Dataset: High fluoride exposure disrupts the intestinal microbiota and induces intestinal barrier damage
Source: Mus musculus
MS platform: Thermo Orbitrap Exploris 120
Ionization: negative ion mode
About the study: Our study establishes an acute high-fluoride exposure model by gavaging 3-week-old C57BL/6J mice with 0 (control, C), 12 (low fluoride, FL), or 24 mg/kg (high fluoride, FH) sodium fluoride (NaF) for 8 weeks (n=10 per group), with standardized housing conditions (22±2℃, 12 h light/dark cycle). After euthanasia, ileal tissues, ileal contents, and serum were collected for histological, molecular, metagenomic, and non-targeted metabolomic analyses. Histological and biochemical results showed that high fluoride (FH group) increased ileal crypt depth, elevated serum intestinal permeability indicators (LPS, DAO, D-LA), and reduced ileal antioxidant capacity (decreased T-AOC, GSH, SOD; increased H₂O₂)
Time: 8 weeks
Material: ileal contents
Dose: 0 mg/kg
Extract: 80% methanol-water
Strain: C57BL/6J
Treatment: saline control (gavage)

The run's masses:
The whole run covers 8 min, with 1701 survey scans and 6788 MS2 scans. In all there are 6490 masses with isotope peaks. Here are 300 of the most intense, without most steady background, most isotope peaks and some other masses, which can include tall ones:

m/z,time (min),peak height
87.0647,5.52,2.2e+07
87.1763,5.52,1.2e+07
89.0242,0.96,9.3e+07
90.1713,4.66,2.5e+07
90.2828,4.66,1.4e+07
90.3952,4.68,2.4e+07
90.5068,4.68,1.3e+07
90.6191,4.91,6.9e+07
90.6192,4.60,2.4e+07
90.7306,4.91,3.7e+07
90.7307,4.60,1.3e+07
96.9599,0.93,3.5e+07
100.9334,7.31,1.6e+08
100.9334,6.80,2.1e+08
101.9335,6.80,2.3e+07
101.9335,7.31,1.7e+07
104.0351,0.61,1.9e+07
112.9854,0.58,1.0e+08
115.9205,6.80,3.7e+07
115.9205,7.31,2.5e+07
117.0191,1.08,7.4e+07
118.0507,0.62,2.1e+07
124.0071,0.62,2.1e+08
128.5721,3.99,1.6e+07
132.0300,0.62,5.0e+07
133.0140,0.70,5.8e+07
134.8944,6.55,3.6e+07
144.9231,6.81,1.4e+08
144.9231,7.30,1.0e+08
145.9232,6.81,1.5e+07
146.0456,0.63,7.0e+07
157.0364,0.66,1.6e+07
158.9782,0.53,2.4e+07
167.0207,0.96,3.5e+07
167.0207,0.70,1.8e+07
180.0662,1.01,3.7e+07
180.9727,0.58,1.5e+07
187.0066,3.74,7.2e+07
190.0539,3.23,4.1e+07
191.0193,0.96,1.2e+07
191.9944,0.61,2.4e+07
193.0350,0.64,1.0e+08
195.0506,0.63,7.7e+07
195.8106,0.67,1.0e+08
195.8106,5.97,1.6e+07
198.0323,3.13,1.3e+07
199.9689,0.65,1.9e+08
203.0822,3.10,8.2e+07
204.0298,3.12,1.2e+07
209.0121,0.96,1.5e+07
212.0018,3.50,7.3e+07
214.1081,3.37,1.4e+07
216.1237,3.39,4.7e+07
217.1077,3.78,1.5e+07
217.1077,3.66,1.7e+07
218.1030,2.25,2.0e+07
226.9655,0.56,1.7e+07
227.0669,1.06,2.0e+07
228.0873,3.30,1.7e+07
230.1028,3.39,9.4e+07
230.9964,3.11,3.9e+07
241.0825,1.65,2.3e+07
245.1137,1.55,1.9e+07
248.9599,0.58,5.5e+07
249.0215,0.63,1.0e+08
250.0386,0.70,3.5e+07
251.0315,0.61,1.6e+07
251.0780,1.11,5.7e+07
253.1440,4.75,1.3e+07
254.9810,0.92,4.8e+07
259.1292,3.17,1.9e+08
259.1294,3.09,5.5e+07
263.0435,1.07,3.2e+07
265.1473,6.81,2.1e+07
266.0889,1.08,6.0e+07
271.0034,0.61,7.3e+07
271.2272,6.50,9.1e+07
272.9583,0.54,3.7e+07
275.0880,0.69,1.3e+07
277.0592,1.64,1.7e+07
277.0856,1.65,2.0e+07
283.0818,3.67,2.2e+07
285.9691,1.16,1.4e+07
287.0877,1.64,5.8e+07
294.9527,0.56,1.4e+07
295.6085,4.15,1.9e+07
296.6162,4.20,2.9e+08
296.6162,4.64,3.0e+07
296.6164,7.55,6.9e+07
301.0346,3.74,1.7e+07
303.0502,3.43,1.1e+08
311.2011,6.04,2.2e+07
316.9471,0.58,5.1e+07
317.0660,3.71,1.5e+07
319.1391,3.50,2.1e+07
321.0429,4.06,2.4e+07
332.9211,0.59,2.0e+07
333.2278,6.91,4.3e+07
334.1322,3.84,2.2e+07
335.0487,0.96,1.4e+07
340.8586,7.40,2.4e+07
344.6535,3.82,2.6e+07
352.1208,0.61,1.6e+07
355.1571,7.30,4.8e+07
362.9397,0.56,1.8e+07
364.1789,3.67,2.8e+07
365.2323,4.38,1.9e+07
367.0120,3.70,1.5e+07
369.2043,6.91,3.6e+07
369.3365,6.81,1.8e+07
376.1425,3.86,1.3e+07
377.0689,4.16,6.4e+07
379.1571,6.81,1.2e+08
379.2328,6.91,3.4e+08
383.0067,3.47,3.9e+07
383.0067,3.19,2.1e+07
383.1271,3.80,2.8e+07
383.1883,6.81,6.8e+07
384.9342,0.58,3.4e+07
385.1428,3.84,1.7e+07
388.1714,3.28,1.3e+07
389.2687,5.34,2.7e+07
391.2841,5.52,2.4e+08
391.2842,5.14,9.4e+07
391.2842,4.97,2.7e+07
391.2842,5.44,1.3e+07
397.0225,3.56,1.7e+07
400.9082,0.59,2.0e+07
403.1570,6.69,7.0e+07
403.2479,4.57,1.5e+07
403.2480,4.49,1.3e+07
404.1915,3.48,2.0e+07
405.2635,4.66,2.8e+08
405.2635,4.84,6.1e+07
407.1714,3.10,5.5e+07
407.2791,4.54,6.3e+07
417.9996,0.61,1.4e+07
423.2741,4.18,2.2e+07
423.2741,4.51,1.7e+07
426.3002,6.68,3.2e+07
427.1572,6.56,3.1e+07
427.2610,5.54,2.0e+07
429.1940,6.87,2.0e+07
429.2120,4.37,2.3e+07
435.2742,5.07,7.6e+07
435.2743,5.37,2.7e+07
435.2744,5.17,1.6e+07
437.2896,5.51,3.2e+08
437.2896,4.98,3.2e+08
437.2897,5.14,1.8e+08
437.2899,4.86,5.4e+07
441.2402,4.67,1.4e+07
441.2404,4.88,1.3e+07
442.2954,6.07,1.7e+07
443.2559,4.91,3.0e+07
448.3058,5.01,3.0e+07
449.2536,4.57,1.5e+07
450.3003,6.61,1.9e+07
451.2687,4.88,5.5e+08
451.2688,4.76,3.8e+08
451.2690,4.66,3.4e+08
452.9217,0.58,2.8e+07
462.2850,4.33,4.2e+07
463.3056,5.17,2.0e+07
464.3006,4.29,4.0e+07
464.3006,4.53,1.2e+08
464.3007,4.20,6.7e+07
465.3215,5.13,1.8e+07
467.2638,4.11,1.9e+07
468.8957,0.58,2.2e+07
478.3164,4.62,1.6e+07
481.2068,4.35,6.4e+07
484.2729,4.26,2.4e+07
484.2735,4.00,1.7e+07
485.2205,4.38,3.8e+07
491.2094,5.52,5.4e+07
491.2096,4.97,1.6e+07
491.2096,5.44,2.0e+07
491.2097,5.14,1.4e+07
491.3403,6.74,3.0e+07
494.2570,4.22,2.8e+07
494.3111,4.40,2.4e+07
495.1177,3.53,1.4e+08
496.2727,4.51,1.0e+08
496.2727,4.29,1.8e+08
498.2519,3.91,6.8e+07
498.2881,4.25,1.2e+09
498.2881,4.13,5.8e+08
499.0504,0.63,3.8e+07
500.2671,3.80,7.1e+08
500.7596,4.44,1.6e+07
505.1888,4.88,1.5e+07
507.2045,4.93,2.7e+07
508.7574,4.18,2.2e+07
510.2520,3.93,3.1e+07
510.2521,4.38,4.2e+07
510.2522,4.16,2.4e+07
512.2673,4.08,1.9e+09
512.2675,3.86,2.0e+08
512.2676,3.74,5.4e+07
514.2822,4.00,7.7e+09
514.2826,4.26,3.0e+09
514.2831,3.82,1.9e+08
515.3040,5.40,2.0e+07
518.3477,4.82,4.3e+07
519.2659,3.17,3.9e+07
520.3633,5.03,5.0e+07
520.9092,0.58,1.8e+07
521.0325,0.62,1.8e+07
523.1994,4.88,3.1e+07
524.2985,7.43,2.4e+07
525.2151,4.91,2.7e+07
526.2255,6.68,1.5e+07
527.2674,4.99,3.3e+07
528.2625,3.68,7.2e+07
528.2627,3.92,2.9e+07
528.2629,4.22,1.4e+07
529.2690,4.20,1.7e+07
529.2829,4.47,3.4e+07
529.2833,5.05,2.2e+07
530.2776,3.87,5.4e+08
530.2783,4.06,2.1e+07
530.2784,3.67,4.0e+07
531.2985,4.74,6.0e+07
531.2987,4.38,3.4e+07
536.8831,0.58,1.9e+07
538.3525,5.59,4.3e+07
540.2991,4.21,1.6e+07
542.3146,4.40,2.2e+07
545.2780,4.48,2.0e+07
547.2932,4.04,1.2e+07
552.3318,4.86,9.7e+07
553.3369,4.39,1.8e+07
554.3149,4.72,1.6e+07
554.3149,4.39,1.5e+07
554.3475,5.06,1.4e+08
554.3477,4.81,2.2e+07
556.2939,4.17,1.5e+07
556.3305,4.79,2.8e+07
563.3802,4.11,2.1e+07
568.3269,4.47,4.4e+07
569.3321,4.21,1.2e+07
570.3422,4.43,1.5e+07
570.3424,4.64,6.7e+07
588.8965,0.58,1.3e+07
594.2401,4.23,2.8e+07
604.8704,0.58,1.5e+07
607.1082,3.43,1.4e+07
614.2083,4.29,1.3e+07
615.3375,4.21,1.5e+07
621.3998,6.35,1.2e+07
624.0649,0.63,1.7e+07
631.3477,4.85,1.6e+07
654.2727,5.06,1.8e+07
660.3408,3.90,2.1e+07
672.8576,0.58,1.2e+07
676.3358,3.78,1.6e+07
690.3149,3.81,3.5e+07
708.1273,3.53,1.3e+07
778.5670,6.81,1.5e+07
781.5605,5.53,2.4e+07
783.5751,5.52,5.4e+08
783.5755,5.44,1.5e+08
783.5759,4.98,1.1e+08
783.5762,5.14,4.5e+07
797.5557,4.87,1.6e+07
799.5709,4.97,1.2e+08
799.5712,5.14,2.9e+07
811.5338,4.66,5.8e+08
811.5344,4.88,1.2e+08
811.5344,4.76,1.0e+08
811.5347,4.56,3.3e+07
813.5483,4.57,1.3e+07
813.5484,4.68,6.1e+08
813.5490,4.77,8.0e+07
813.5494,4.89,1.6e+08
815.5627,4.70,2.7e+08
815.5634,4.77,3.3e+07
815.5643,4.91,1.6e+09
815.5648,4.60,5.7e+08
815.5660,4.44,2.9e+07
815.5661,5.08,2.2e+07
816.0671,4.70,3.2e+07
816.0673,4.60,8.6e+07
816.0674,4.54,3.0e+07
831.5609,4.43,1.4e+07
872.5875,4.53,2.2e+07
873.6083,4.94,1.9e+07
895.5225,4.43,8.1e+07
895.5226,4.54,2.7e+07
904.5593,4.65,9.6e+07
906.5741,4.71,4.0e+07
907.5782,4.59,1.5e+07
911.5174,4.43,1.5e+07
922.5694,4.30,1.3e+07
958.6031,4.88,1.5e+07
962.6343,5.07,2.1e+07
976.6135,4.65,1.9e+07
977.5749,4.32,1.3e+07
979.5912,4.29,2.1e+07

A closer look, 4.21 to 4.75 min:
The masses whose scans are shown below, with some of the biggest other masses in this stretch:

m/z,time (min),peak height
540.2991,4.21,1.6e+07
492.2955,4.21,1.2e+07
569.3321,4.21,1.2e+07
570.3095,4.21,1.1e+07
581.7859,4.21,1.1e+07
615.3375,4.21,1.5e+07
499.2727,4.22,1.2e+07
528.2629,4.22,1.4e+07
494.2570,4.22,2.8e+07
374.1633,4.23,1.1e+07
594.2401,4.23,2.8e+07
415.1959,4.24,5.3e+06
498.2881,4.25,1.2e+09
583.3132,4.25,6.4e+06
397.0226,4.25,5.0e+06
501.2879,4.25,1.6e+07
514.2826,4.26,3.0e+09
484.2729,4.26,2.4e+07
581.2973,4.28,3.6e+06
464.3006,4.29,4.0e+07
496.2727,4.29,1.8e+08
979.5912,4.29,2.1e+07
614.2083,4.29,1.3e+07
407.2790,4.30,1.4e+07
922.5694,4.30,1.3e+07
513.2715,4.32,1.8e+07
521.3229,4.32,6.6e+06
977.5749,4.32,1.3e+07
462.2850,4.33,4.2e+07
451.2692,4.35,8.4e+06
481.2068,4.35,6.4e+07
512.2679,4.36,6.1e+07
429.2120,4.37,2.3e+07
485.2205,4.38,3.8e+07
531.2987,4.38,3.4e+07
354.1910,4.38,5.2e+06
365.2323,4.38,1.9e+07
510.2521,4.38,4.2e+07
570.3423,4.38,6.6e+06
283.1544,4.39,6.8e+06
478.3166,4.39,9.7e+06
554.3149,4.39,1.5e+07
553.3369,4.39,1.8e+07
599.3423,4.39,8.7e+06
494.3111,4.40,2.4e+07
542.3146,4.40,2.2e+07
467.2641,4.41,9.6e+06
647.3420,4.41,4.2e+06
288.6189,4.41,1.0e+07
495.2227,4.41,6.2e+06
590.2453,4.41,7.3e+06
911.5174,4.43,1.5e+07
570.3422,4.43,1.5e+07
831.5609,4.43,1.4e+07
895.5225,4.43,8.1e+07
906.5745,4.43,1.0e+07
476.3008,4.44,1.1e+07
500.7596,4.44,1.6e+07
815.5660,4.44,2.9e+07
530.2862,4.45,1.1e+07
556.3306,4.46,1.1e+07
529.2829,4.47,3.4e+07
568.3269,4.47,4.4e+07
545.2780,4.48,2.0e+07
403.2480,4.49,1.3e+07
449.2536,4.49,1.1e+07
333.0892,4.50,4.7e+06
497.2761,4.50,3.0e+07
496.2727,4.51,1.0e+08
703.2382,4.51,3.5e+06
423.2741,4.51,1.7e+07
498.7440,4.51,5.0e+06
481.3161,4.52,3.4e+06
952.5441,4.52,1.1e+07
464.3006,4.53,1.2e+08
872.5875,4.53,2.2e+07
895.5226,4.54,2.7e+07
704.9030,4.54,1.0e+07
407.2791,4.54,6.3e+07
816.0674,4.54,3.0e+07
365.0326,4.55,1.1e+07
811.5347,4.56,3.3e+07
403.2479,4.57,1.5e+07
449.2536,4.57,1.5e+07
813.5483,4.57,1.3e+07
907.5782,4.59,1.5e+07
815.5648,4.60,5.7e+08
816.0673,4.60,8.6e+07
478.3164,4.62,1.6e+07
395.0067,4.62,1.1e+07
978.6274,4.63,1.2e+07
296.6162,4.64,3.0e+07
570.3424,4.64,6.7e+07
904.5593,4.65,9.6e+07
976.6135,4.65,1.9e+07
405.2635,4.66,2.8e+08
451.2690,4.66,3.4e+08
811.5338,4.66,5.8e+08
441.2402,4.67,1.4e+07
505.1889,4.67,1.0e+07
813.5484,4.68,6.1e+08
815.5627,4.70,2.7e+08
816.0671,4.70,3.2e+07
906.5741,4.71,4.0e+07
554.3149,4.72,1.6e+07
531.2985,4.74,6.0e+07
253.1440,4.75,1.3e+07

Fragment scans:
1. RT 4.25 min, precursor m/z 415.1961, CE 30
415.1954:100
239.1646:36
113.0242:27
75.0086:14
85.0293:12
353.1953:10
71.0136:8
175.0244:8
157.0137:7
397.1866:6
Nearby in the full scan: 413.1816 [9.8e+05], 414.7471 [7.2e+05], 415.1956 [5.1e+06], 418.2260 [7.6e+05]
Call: Composition C20H31O9-; not identified further.
Peak formulas, by exact mass: 71.0136: C3H3O2-; 75.0086: C2H3O3-; 85.0293: C4H5O2-; 113.0242: C5H5O3-; 157.0137: C6H5O5-; 175.0244: C6H7O6-; 239.1646: C14H23O3-; 353.1953: C19H29O6- (loss of CH2O3); 397.1866: C20H29O8- (loss of H2O); 415.1954: C20H31O9- precursor

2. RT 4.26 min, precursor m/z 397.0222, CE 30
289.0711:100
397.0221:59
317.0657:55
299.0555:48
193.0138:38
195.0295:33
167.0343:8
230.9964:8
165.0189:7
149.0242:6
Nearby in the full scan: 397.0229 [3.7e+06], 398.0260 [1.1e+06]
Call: Ion C16H13O10S-, likely [M-H]- of C16H14O10S; structure open.
Peak formulas, by exact mass: 149.0242: C8H5O3-; 165.0189: C8H5O4-; 167.0343: C8H7O4-; 193.0138: C9H5O5-; 195.0295: C9H7O5-; 230.9964: C8H7O6S-; 289.0711: C15H13O6-; 299.0555: C16H11O6- (loss of H2O4S); 317.0657: C16H13O7- (loss of SO3); 397.0221: C16H13O10S- precursor

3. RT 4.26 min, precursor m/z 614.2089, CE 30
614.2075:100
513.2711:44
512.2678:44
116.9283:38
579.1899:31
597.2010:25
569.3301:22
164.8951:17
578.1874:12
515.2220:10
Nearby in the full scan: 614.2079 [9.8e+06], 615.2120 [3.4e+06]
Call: Neutral losses: 2 H2O to 578.1874.

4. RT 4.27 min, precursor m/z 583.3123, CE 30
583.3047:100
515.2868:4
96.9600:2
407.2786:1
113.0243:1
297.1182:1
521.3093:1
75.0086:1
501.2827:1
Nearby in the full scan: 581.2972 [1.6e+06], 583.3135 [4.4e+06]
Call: No annotation.

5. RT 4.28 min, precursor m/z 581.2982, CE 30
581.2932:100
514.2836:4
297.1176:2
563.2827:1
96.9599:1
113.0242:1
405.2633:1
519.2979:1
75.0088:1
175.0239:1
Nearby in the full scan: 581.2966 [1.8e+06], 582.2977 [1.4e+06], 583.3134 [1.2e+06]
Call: No annotation.

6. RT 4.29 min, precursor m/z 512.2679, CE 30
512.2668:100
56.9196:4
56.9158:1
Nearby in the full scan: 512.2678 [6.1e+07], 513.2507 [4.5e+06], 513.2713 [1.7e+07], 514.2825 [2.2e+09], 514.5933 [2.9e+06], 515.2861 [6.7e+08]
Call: Tentative composition C26H42NO7S-. This ion alone may not settle the call.

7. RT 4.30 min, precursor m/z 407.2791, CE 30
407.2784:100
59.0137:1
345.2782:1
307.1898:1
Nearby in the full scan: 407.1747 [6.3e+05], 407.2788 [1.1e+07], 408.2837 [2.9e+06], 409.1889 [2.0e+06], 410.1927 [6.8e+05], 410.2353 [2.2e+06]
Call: Composition C24H39O5-; not identified further. May be an in-source fragment.

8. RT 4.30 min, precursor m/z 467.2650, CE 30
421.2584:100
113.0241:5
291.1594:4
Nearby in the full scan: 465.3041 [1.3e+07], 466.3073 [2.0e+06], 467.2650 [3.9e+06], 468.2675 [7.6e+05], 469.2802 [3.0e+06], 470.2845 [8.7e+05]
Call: Composition C25H39O8-; not identified further. Likely class: Steroids and steroid derivatives.
Peak formulas, by exact mass: 113.0241: C5H5O3-; 291.1594: C17H23O4-; 421.2584: C24H37O6- (loss of CH2O2)

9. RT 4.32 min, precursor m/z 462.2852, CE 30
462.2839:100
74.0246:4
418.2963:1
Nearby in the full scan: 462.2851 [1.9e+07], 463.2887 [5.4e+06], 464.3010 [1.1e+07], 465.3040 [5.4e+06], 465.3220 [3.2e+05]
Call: Ion C26H40NO6-, likely [M-H]- of C26H41NO6; structure open. Likely class: Steroids and steroid derivatives.
Peak formulas, by exact mass: 74.0246: C2H4NO2-; 418.2963: C25H40NO4- (loss of CO2); 462.2839: C26H40NO6- precursor

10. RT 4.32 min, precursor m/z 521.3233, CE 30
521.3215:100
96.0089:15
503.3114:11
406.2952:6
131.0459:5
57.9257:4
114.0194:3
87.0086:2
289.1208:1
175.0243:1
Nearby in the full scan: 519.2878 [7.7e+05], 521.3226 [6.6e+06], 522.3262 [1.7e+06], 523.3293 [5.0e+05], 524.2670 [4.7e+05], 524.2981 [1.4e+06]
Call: Composition C28H45N2O7-; not identified further. Likely class: Steroids and steroid derivatives.
Peak formulas, by exact mass: 87.0086: C3H3O3-; 96.0089: C4H2NO2-; 114.0194: C4H4NO3-; 131.0459: C4H7N2O3-; 175.0243: C6H7O6-; 406.2952: C24H40NO4-; 503.3114: C28H43N2O6- (loss of H2O); 521.3215: C28H45N2O7- precursor

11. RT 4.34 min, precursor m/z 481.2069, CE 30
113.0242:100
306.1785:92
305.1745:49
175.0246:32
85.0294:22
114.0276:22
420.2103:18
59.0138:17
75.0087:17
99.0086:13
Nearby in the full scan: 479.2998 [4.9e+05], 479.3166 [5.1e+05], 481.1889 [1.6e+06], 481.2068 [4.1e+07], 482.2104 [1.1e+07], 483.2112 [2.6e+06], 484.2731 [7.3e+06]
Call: Composition C24H33O10-; not identified further.
Peak formulas, by exact mass: 59.0138: C2H3O2-; 75.0087: C2H3O3-; 85.0294: C4H5O2-; 99.0086: C4H3O3-; 113.0242: C5H5O3-; 175.0246: C6H7O6-; 305.1745: C18H25O4-

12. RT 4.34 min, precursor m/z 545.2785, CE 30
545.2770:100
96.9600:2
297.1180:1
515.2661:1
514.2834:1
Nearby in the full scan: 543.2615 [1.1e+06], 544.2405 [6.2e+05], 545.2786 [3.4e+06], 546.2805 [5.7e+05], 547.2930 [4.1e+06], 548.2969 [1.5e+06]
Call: Composition C27H45O9S-; not identified further. This scan alone may not settle the call.
Peak formulas, by exact mass: 96.9600: HO4S-; 297.1180: C11H21O9-; 515.2661: C26H43O8S- (loss of CH2O); 545.2770: C27H45O9S- precursor

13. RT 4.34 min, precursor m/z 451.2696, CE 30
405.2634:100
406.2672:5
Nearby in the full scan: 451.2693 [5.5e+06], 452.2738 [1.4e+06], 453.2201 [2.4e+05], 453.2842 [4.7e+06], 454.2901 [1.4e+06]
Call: Composition C25H39O7-; not identified further.
Peak formulas, by exact mass: 405.2634: C24H37O5- (loss of CH2O2)

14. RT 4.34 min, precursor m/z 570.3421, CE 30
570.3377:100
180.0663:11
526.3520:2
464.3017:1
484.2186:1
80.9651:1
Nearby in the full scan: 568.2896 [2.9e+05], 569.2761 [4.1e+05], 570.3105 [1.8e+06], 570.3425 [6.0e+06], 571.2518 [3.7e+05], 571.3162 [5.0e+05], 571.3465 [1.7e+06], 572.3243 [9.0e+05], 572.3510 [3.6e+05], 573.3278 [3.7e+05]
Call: Neutral losses: CO2 to 526.3520. Candidate ion formulas, none certain: C33H48NO7-, score 0.75. Top candidate: [M-H]- of C33H49NO7. Assuming C33H48NO7-: peaks explained: 526.3520 C32H48NO5-, 464.3017 C26H42NO6-, 180.0663 C9H10NO3-.

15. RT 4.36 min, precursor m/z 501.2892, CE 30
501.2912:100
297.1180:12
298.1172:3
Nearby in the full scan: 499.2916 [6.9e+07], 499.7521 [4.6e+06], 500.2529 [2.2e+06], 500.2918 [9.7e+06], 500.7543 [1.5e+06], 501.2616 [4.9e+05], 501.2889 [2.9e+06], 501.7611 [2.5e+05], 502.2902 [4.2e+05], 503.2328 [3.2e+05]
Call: Tentative composition C26H47O5P2-. This ion alone may not settle the call.

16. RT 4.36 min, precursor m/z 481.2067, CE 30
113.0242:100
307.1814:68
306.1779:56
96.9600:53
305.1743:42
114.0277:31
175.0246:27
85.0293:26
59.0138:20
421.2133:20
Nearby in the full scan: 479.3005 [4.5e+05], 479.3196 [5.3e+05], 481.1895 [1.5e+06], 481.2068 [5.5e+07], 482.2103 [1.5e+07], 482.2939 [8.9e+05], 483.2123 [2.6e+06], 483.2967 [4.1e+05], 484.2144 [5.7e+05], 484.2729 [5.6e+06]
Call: Ion C24H33O10-, likely [M-H]- of C24H34O10; structure open.

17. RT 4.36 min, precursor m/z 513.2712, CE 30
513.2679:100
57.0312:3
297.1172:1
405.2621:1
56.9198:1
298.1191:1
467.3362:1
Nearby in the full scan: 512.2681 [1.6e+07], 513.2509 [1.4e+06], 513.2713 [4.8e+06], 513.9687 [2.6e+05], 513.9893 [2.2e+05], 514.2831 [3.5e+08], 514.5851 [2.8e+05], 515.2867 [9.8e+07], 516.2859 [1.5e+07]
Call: Tentative composition C26H41O10-. This ion alone may not settle the call.

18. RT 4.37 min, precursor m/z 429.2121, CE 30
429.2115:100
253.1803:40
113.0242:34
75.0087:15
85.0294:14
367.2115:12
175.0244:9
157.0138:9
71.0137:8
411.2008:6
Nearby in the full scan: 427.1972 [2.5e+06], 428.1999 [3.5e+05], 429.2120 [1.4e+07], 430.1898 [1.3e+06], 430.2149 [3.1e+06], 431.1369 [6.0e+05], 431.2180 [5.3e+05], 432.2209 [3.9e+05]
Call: Composition C21H33O9-; not identified further.
Peak formulas, by exact mass: 71.0137: C3H3O2-; 75.0087: C2H3O3-; 85.0294: C4H5O2-; 113.0242: C5H5O3-; 157.0138: C6H5O5-; 175.0244: C6H7O6-; 253.1803: C15H25O3-; 367.2115: C20H31O6- (loss of CH2O3); 411.2008: C21H31O8- (loss of H2O); 429.2115: C21H33O9- precursor

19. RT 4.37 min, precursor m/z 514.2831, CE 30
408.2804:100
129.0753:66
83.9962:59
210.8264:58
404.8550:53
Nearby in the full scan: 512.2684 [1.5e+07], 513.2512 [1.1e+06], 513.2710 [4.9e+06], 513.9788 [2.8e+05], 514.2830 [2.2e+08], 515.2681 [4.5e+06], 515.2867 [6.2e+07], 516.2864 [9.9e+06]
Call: Tentative composition C26H44NO7S-. Some main peaks are unassigned, so the spectrum may be mixed.

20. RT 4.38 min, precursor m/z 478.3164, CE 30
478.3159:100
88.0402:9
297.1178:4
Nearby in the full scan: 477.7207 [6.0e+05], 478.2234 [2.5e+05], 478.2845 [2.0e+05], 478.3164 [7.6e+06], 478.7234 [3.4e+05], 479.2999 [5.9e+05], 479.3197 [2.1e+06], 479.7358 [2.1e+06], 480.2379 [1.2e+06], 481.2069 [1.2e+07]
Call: Tentative composition C27H44NO6-. Likely class: Steroids and steroid derivatives.
Peak formulas, by exact mass: 88.0402: C3H6NO2-; 478.3159: C27H44NO6- precursor
Candidates for C27H45NO6 [M-H]-, with the chance of each: Cholylsarcosine, CC(CCC(=O)N(C)CC(=O)O)C1CCC2C3C(O)CC4CC(O)CCC4(C)C3CC(O)C12C 8%; Ala-CA, CC(NC(=O)CCC(C)C1CCC2C3C(O)CC4CC(O)CCC4(C)C3CC(O)C12C)C(=O)O 6%; none of these 86%

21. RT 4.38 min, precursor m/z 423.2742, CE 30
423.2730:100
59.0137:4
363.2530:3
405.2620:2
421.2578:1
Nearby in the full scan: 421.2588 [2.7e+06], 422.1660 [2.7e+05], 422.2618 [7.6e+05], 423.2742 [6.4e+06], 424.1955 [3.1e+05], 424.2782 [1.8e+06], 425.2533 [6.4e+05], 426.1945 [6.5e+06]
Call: Composition C24H39O6-; not identified further. Likely class: Steroids and steroid derivatives.
Peak formulas, by exact mass: 59.0137: C2H3O2-; 363.2530: C22H35O4- (loss of C2H4O2); 423.2730: C24H39O6- precursor

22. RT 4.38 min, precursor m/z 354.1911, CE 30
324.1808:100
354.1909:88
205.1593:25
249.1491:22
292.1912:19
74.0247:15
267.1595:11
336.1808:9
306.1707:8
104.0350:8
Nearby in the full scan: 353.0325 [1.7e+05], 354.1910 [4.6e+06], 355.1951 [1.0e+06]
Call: Ion C18H28NO6-, likely [M-H]- of C18H29NO6; structure open.
Peak formulas, by exact mass: 74.0247: C2H4NO2-; 104.0350: C3H6NO3-; 205.1593: C14H21O-; 249.1491: C15H21O3-; 267.1595: C15H23O4- (loss of C3H5NO2); 292.1912: C17H26NO3- (loss of CH2O3); 306.1707: C17H24NO4- (loss of CH4O2); 324.1808: C17H26NO5- (loss of CH2O); 336.1808: C18H26NO5- (loss of H2O); 354.1909: C18H28NO6- precursor

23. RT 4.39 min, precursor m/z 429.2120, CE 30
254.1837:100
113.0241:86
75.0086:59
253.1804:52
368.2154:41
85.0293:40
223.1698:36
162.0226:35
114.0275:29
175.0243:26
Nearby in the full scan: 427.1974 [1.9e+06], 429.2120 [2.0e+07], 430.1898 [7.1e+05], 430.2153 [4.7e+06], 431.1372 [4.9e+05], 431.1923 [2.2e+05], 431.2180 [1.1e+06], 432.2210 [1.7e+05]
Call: Ion C21H33O9-, likely [M-H]- of C21H34O9; structure open.
Peak formulas, by exact mass: 75.0086: C2H3O3-; 85.0293: C4H5O2-; 113.0241: C5H5O3-; 175.0243: C6H7O6-; 223.1698: C14H23O2-; 253.1804: C15H25O3-

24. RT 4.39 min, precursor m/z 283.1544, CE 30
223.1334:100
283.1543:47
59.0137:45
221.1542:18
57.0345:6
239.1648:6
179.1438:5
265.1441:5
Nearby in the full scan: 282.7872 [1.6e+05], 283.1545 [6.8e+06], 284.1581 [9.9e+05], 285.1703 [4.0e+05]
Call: Composition C15H23O5-; not identified further.
Peak formulas, by exact mass: 57.0345: C3H5O-; 59.0137: C2H3O2-; 179.1438: C12H19O-; 221.1542: C14H21O2- (loss of CH2O3); 223.1334: C13H19O3- (loss of C2H4O2); 239.1648: C14H23O3- (loss of CO2); 265.1441: C15H21O4- (loss of H2O); 283.1543: C15H23O5- precursor

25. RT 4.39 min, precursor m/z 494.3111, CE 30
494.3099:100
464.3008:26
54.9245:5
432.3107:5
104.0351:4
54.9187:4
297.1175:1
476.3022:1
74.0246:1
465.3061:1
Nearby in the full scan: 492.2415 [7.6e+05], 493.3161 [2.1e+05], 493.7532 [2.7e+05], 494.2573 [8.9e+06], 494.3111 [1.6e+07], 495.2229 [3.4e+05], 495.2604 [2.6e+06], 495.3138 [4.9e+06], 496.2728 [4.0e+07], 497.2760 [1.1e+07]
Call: [M-H]- of C27H45NO7: Ser-CA, CC(CCC(=O)NC(CO)C(=O)O)C1CCC2C3C(O)CC4CC(O)CCC4(C)C3CC(O)C12C, or an isomer much like it. Likely class: Steroids and steroid derivatives.
Peak formulas, by exact mass: 74.0246: C2H4NO2-; 104.0351: C3H6NO3-; 432.3107: C26H42NO4- (loss of CH2O3); 464.3008: C26H42NO6- (loss of CH2O); 476.3022: C27H42NO6- (loss of H2O); 494.3099: C27H44NO7- precursor

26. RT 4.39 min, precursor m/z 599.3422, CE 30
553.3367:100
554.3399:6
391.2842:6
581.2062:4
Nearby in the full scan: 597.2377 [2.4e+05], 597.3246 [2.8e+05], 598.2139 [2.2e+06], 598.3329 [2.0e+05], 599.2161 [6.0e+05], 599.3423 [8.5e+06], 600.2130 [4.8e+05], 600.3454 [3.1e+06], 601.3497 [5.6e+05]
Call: Composition C31H51O11-; not identified further.
Peak formulas, by exact mass: 391.2842: C24H39O4-; 553.3367: C30H49O9- (loss of CH2O2)

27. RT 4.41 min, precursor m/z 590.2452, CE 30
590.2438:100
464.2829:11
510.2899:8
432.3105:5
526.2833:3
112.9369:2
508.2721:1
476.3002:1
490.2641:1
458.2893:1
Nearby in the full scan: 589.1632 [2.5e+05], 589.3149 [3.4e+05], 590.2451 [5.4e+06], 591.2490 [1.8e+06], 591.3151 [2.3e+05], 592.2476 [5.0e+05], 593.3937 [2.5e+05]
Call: Ion C27H44NO9S2-, likely [M-H]- of C27H45NO9S2; structure open. Likely class: Steroids and steroid derivatives.
Peak formulas, by exact mass: 112.9369: HO3S2-; 432.3105: C26H42NO4-; 464.2829: C26H42NO4S-; 476.3002: C27H42NO6-; 508.2721: C27H42NO6S- (loss of H2O3S); 510.2899: C27H44NO6S- (loss of SO3); 526.2833: C27H44NO7S- (loss of O2S); 590.2438: C27H44NO9S2- precursor
Candidates for C27H45NO9S2 [M-H]-, with the chance of each: CC(CCC(=O)O)C1CCC2C3C(O)CC4CC(NC(CSS(=O)(=O)O)C(=O)O)CCC4(C)C3CC(O)C12C (in silico) 9%; CC(CCC(=O)NC(CSS(=O)(=O)O)C(=O)O)C1CCC2C3C(O)CC4CC(O)CCC4(C)C3CC(O)C12C (in silico) 4%; none of these 87%

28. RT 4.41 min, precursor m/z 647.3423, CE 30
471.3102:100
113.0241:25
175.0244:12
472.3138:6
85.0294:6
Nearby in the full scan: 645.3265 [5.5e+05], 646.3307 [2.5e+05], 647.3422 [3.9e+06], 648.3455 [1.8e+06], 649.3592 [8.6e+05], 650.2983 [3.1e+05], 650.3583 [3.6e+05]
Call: Ion C35H51O11-, likely [M-H]- of C35H52O11; structure open.
Peak formulas, by exact mass: 85.0294: C4H5O2-; 113.0241: C5H5O3-; 175.0244: C6H7O6-; 471.3102: C29H43O5-

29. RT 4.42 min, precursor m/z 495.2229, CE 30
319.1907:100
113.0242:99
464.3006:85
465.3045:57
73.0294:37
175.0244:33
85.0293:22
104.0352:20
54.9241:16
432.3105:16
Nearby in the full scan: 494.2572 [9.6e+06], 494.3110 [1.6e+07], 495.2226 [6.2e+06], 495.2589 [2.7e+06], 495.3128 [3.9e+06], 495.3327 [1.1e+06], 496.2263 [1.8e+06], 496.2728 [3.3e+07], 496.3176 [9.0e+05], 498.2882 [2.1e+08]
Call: Composition C25H35O10-; not identified further.
Peak formulas, by exact mass: 73.0294: C3H5O2-; 85.0293: C4H5O2-; 113.0242: C5H5O3-; 175.0244: C6H7O6-; 319.1907: C19H27O4-

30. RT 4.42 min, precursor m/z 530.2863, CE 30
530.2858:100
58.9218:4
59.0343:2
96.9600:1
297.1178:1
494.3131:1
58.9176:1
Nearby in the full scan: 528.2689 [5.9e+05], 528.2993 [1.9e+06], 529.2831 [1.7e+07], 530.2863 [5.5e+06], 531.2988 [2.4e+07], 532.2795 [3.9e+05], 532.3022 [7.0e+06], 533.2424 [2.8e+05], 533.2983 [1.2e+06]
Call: Tentative composition C27H45ClNO7-. This ion alone may not settle the call.

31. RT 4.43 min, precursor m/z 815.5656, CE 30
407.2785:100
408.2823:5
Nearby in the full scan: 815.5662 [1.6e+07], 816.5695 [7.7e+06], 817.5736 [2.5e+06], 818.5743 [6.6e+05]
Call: Composition C48H79O10-; not identified further.
Peak formulas, by exact mass: 407.2785: C24H39O5-

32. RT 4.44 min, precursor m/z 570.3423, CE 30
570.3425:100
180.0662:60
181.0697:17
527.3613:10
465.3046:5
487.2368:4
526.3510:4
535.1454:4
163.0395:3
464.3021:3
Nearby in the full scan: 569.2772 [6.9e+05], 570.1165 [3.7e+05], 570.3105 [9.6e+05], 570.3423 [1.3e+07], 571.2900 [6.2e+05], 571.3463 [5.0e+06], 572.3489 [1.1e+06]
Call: [M-H]- of C33H49NO7: Tyr-CA, CC(CCC(=O)NC(Cc1ccc(O)cc1)C(=O)O)C1CCC2C3C(O)CC4CC(O)CCC4(C)C3CC(O)C12C, or an isomer much like it. Likely class: Steroids and steroid derivatives.
Peak formulas, by exact mass: 163.0395: C9H7O3-; 180.0662: C9H10NO3-; 464.3021: C26H42NO6-; 570.3425: C33H48NO7- precursor
Candidates for C33H49NO7 [M-H]-, with the chance of each: Tyr-CA, CC(CCC(=O)NC(Cc1ccc(O)cc1)C(=O)O)C1CCC2C3C(O)CC4CC(O)CCC4(C)C3CC(O)C12C 16%; Tyr-aMCA, CC(CCC(=O)NC(Cc1ccc(O)cc1)C(=O)O)C1CCC2C3C(O)C(O)C4CC(O)CCC4(C)C3CCC12C (in silico) 4%; none of these 80%

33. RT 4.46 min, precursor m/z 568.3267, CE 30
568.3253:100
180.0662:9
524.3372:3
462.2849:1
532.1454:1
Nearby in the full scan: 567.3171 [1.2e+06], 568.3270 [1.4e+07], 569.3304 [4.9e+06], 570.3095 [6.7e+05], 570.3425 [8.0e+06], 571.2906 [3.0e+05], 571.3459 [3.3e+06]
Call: Ion C33H46NO7-, likely [M-H]- of C33H47NO7; structure open. Likely class: Steroids and steroid derivatives.
Peak formulas, by exact mass: 180.0662: C9H10NO3-; 462.2849: C26H40NO6-; 524.3372: C32H46NO5- (loss of CO2); 568.3253: C33H46NO7- precursor
Candidates for C33H47NO7 [M-H]-, with the chance of each: CC(CCC(=O)NC(Cc1ccc(O)cc1)C(=O)O)C1CCC2C3C(O)CC4CC(O)CCC4(C)C3CC(=O)C12C (in silico) 10%; CC(CCC(=O)NC(Cc1ccc(O)cc1)C(=O)O)C1CCC2C3C(=O)C(O)C4CC(O)CCC4(C)C3CCC12C (in silico) 5%; none of these 85%

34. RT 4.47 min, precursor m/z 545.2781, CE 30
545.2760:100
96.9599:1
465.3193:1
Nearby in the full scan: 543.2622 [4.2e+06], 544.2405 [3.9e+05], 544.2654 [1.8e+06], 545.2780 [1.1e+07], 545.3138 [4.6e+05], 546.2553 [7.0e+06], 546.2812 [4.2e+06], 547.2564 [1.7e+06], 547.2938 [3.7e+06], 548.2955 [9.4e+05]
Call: Composition C27H45O9S-; not identified further. Likely class: Steroids and steroid derivatives.
Peak formulas, by exact mass: 96.9599: HO4S-; 545.2760: C27H45O9S- precursor

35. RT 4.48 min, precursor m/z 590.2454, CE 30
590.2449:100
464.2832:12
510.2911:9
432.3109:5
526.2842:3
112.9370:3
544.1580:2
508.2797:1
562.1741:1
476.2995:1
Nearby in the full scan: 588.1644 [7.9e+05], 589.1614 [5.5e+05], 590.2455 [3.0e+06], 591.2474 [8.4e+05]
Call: Composition C27H44NO9S2-; not identified further. Likely class: Steroids and steroid derivatives.
Peak formulas, by exact mass: 112.9370: HO3S2-; 432.3109: C26H42NO4-; 464.2832: C26H42NO4S-; 476.2995: C27H42NO6-; 526.2842: C27H44NO7S- (loss of O2S); 590.2449: C27H44NO9S2- precursor

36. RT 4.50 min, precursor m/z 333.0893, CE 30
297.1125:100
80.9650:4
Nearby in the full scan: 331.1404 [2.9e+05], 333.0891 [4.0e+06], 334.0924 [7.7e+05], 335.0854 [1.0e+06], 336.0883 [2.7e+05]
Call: [M+Cl]- of C18H18O4; best candidate, uncertain: Enterolactone, O=C1OCC(Cc2cccc(O)c2)C1Cc1cccc(O)c1.
Peak formulas, by exact mass: 297.1125: C18H17O4- (loss of HCl)
Candidates for C18H18O4 [M+Cl]-, with the chance of each: Enterolactone, O=C1OCC(Cc2cccc(O)c2)C1Cc1cccc(O)c1 68%; 3-[4-(3-phenylpropanoyloxy)phenyl]propanoic acid, O=C(O)CCc1ccc(OC(=O)CCc2ccccc2)cc1 3%; none of these 29%

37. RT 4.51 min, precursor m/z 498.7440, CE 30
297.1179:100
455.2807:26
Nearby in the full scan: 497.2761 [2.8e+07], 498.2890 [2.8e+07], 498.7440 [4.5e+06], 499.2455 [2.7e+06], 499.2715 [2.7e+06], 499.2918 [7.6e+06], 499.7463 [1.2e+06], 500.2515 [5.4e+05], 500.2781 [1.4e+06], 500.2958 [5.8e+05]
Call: Reads as multiply charged ion. This ion alone may not settle the call. The spectrum may be mixed.

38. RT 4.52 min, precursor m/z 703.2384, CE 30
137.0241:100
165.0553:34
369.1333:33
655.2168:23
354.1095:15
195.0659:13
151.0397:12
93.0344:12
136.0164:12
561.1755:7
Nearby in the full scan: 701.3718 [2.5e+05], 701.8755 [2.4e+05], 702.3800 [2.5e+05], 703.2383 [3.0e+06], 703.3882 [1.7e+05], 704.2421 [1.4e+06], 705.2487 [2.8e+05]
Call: Level 4: C38H40O13 | [M-H]-.
Peak formulas, by exact mass: 93.0344: C6H5O-; 136.0164: C7H4O3-•; 137.0241: C7H5O3-; 151.0397: C8H7O3-; 165.0553: C9H9O3-; 195.0659: C10H11O4-; 354.1095: C20H18O6-•; 369.1333: C21H21O6-; 561.1755: C31H29O10-; 655.2168: C37H35O11- (loss of CH4O2)

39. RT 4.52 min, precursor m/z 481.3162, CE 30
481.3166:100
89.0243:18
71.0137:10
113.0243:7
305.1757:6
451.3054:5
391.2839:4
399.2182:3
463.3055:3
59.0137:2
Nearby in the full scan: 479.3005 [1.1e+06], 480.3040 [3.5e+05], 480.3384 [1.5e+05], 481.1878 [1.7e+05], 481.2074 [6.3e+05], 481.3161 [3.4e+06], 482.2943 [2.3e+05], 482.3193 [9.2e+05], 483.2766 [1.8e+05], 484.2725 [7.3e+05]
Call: Ion C27H45O7-, likely [M-H]- of C27H46O7; structure open.
Peak formulas, by exact mass: 59.0137: C2H3O2-; 71.0137: C3H3O2-; 89.0243: C3H5O3-; 113.0243: C5H5O3-; 305.1757: C18H25O4-; 391.2839: C24H39O4- (loss of C3H6O3); 451.3054: C26H43O6- (loss of CH2O); 463.3055: C27H43O6- (loss of H2O); 481.3166: C27H45O7- precursor

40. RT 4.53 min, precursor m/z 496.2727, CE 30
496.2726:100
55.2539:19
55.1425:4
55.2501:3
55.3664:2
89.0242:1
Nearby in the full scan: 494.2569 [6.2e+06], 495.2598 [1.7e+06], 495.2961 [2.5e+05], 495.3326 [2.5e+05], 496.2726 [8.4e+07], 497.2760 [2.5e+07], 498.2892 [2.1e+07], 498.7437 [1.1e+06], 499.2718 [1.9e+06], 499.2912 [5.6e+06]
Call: Tentative composition C26H42NO6S-. This ion alone may not settle the call.

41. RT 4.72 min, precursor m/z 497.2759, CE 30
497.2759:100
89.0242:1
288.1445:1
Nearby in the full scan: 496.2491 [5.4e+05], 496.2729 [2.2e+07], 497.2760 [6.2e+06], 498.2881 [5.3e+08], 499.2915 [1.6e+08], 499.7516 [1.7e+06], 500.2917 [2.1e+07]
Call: Tentative composition C26H41O9-. This ion alone may not settle the call.
Peak formulas, by exact mass: 89.0242: C3H5O3-; 497.2759: C26H41O9- precursor

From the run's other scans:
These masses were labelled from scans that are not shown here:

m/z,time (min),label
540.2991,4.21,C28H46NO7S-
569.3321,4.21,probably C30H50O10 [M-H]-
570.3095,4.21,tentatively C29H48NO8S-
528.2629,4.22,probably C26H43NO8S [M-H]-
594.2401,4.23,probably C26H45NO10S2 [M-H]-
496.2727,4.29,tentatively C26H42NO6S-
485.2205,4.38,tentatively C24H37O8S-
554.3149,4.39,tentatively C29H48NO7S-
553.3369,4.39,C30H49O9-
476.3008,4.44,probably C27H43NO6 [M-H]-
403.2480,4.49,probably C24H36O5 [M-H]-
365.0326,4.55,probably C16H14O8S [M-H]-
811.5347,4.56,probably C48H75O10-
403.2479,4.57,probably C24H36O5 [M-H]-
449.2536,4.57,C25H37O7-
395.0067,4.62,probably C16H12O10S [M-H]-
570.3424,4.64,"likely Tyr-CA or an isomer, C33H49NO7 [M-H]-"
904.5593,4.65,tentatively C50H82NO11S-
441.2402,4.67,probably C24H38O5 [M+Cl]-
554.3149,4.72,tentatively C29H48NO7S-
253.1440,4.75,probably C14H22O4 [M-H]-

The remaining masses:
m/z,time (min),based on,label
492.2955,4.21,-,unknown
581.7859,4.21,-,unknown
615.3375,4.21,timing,probably [M+HCOO]- of the molecule that gives 569.3321 (C30H50O10)
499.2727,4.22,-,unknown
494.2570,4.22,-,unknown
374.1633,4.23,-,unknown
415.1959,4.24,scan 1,C20H31O9-
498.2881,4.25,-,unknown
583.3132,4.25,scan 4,unknown
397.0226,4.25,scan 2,probably C16H14O10S [M-H]-
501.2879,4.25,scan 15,tentatively C26H47O5P2-
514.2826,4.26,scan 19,tentatively C26H44NO7S- (the spectrum may be mixed)
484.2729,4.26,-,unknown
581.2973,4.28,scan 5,unknown
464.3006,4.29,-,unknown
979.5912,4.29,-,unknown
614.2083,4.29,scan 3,unknown
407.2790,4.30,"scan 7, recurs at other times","probably C24H39O5- (perhaps background, or a peak's tail)"
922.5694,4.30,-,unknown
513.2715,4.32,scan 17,tentatively C26H41O10-
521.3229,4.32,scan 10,C28H45N2O7-
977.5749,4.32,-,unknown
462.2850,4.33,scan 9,probably C26H41NO6 [M-H]-
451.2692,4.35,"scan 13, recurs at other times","C25H39O7- (perhaps background, or a peak's tail)"
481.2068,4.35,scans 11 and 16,probably C24H34O10 [M-H]-
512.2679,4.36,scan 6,tentatively C26H42NO7S-
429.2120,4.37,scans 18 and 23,probably C21H34O9 [M-H]-
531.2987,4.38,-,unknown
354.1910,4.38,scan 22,probably C18H29NO6 [M-H]-
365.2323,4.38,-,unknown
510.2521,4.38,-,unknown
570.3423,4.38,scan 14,unknown
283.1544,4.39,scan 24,C15H23O5-
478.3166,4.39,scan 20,tentatively C27H44NO6-
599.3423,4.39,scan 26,C31H51O11-
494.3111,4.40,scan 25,"Ser-CA or an isomer, C27H45NO7 [M-H]-"
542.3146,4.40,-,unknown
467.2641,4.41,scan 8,C25H39O8-
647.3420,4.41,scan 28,probably C35H52O11 [M-H]-
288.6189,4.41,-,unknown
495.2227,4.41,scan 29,C25H35O10-
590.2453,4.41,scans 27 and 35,probably C27H45NO9S2 [M-H]-
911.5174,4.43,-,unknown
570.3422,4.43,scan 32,"Tyr-CA or an isomer, C33H49NO7 [M-H]-"
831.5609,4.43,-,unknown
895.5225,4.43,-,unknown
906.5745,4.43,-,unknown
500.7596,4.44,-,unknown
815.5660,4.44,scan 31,C48H79O10-
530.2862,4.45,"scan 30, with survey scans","probably an isotope peak of 529.2829, and not the ion that its scan alone suggests"
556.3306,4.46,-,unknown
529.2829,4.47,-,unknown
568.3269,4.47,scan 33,probably C33H47NO7 [M-H]-
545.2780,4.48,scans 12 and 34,probably C27H45O9S-
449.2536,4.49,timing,probably [M+HCOO]- of the molecule that gives 403.2480 (C24H36O5)
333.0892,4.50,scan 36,"tentatively Enterolactone, C18H18O4 [M+Cl]-"
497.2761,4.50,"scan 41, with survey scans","probably an isotope peak of 496.2727, and not the ion that its scan alone suggests"
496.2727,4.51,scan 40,tentatively C26H42NO6S-
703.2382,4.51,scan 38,probably C38H40O13 [M-H]-
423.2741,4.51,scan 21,C24H39O6-
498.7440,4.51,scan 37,probably a multiply charged ion
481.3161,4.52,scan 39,probably C27H46O7 [M-H]-
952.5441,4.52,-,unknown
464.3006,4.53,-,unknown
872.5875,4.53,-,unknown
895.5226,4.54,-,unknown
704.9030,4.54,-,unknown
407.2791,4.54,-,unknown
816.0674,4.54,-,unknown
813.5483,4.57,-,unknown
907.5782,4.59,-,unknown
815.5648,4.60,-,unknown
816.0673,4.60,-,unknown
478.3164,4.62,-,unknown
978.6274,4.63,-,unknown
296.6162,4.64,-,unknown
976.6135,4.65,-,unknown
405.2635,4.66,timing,probably [M-H]- of the molecule that gives 441.2402 (C24H38O5)
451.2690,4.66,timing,probably [M+HCOO]- of the molecule that gives 441.2402 (C24H38O5)
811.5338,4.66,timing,probably [2M-H]- of the molecule that gives 441.2402 (C24H38O5)
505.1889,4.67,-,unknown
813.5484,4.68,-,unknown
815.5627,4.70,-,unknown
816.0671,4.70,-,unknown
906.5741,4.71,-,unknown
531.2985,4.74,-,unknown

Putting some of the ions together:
- At 4.21 min, 2 masses probably come from one molecule, C30H50O10: 569.3321 [M-H]- and 615.3375 [M+HCOO]-.
- At 4.49 min, 2 masses probably come from one molecule, C24H36O5: 403.2480 [M-H]- and 449.2536 [M+HCOO]-.
- At 4.67 min, 4 masses probably come from one molecule, C24H38O5: 441.2402 [M+Cl]-, 405.2635 [M-H]-, 451.2690 [M+HCOO]- and 811.5338 [2M-H]-.